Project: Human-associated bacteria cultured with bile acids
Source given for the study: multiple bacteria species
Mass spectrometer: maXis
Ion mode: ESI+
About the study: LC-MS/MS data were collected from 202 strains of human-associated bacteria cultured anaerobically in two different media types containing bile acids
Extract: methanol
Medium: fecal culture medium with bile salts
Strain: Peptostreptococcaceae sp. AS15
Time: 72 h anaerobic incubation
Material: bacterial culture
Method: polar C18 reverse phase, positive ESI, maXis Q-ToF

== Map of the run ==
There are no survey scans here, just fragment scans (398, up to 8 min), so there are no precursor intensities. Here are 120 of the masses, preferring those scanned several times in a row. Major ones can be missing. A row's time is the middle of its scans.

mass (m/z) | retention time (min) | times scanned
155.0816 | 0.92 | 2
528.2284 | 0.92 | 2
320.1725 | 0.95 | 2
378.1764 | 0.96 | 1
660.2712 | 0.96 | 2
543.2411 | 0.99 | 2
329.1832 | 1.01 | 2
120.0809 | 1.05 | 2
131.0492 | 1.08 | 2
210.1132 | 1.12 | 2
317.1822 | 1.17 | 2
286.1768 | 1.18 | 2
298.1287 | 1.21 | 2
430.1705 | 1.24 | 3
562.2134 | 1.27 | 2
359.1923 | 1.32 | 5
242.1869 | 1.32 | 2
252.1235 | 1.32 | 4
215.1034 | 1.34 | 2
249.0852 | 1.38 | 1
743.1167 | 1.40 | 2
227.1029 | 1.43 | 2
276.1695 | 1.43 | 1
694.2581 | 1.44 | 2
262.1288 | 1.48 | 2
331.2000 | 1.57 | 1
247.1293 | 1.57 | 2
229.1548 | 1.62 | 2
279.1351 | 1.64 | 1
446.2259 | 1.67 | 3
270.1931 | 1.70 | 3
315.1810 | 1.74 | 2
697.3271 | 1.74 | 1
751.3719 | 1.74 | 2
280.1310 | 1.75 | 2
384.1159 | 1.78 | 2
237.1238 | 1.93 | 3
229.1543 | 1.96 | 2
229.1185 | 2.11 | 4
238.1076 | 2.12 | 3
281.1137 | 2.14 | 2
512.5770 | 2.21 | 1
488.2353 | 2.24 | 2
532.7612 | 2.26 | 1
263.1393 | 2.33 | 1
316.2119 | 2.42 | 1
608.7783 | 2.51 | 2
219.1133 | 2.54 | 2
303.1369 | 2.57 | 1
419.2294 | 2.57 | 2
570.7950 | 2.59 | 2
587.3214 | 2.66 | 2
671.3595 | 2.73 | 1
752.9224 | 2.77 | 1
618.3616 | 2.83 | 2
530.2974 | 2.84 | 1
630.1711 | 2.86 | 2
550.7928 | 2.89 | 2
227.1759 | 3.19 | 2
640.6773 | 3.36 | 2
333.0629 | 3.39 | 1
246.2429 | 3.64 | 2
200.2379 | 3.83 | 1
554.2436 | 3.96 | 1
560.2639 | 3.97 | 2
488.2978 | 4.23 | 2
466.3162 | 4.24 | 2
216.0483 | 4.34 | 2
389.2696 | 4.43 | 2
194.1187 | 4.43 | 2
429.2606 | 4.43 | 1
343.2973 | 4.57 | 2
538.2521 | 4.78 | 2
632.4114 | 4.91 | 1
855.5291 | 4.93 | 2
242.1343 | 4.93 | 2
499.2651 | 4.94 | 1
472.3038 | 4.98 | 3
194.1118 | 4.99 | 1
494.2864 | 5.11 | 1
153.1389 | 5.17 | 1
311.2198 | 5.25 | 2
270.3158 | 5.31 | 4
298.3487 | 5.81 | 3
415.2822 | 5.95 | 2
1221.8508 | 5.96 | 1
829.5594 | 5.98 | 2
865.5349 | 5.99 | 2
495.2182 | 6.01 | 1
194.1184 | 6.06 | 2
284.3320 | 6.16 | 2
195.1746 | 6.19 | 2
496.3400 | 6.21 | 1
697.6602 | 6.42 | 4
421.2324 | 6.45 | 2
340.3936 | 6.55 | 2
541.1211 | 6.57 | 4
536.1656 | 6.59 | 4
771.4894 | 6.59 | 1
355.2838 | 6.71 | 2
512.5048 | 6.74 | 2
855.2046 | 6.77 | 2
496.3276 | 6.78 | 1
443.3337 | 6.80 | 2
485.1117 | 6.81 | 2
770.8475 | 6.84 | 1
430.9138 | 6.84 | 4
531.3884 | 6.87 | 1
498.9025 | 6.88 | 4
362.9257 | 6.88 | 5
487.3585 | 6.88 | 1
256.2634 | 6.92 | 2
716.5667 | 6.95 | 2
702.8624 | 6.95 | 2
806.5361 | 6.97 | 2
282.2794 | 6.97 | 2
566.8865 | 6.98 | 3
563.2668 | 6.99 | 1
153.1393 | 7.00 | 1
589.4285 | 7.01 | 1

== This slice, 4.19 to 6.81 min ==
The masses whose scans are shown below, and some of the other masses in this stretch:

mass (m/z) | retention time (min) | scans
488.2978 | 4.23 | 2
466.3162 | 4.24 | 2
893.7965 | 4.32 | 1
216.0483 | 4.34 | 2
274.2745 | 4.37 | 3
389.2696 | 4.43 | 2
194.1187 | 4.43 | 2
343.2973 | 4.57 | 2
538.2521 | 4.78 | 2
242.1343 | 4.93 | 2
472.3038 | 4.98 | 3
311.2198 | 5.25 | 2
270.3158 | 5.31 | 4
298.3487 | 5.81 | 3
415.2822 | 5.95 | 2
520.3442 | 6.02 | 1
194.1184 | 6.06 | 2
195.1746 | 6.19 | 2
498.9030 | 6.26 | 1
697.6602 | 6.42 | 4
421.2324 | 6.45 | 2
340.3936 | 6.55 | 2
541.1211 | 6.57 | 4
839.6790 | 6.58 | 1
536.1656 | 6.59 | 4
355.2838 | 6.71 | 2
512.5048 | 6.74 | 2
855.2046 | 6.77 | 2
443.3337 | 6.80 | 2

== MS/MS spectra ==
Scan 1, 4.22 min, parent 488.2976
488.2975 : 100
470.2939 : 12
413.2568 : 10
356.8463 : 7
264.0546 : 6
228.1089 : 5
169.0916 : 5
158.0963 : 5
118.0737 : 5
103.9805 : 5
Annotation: Composition C26H43NNaO6+; not identified further. A better scan would help confirm this.

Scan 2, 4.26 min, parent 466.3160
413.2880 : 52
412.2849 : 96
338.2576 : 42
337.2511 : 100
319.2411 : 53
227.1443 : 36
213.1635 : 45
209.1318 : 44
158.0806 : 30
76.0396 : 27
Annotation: [M+H]+ of C26H43NO6. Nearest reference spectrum glycocholic acid, CC(CCC(O)=NCC(=O)O)C1CCC2C3C(O)CC4CC(O)CCC4(C)C3CC(O)C12C; the fit is partial, so an isomer is as likely. Belongs to Lipids and lipid-like molecules / Steroids and steroid derivatives.
Fragment ions:
  413.2880 C23H41O6+ (loss of C3H3N)
  412.2849 C26H38NO3+ (loss of 3 H2O)
  337.2511 C24H33O+
  319.2411 C24H31+
  227.1443 C16H19O+
  213.1635 C16H21+
  209.1318 C16H17+
  158.0806 C7H12NO3+

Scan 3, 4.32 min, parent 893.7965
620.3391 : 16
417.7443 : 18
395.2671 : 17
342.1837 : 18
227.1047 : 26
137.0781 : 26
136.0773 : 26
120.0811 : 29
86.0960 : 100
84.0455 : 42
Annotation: Fragments with one fitting formula: 120.0811 C8H10N+, 86.0960 C5H12N+.

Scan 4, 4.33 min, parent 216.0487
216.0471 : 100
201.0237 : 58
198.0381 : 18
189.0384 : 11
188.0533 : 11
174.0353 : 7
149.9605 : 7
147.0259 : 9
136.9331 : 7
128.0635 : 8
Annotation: Likely formula C12H9NOS ([M+H]+, ion C12H10NOS+). A better scan would help confirm this. Estimated probability 0.92.
Fragment ions:
  216.0471 precursor
  201.0237 C11H7NOS+•
  198.0381 C12H8NS+ (loss of H2O)
  188.0533 C11H10NS+ (loss of CO)
  147.0259 C9H7S+ (loss of C3H3NO)

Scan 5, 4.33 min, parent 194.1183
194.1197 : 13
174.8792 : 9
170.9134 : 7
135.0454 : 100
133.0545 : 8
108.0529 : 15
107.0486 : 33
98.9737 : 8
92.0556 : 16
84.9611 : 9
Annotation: Composition C11H16NO2+; not identified further. A better scan would help confirm this.

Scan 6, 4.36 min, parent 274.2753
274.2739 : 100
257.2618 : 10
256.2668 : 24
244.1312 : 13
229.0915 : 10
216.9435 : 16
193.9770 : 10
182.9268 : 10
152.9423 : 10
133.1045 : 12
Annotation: Composition C16H36NO2+; not identified further. A better scan would help confirm this.

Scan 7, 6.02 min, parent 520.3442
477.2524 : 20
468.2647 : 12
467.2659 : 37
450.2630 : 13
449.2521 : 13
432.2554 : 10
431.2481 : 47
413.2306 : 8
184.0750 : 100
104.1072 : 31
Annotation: Likely formula C26H50NO7P ([M+H]+, ion C26H51NO7P+). Estimated probability 0.92. Likely class: Glycerophospholipids.
Fragment ions:
  450.2630 C21H41NO7P+ (loss of C5H10)
  184.0750 C12H10NO+
  104.1072 C5H14NO+

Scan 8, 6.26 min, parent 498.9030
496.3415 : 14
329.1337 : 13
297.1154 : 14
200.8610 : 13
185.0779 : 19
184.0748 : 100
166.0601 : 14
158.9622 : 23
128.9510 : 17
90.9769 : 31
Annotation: Reads as salt cluster ion. A better scan would help confirm this. Estimated probability 0.80.

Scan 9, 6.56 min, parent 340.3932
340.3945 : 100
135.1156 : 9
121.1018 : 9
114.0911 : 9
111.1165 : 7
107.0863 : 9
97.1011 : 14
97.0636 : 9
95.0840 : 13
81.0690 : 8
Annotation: Fragments with one fitting formula: 121.1018 C9H13+, 111.1165 C8H15+, 107.0863 C8H11+, 97.1011 C7H13+, 81.0690 C6H9+.

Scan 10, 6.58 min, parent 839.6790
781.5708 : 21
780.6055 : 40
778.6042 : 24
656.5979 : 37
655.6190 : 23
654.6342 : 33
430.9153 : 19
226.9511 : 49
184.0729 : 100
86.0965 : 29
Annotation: Losses from the precursor: C3H9N to 780.6055. Fragments with one fitting formula: 86.0965 C5H12N+.

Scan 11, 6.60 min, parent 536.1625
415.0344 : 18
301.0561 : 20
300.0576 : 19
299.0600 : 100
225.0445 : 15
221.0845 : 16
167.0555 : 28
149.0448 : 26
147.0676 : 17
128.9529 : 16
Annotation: Reads as siloxane background ion. A better scan would help confirm this. Estimated probability 0.78.

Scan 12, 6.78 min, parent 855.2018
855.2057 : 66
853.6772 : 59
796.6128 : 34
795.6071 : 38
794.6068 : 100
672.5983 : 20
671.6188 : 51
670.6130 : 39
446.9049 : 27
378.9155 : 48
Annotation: Not annotated.

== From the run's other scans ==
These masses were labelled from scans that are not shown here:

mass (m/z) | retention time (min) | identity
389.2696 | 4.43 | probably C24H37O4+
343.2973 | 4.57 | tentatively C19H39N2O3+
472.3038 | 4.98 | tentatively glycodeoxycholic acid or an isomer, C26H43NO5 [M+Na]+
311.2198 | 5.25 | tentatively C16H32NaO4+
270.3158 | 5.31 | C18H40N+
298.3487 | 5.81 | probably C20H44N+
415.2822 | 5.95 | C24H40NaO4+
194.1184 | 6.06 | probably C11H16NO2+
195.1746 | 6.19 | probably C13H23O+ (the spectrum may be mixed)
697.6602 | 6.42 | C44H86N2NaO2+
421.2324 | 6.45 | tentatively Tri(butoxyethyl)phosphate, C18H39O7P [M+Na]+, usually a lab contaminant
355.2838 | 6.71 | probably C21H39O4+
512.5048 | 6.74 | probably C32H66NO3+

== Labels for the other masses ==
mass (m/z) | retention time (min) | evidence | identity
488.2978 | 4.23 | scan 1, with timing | probably [M+Na]+ of the molecule that gives 466.3162 (tentatively glycocholic acid or an isomer)
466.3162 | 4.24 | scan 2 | tentatively glycocholic acid or an isomer, C26H43NO6 [M+H]+
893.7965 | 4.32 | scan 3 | unknown
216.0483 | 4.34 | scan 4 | probably C12H9NOS [M+H]+
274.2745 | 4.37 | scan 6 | probably C16H36NO2+
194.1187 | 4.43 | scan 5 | probably C11H16NO2+
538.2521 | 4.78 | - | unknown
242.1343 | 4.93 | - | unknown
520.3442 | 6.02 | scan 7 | probably C26H50NO7P [M+H]+
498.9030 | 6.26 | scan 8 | probably a salt cluster ion
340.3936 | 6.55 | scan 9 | unknown
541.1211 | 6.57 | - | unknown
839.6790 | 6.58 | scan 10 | unknown
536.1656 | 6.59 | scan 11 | probably a siloxane background ion
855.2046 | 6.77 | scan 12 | unknown
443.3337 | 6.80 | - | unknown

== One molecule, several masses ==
- At 4.24 min, 2 masses probably come from one molecule, tentatively glycocholic acid or an isomer (C26H43NO6): 466.3162 [M+H]+ and 488.2978 [M+Na]+.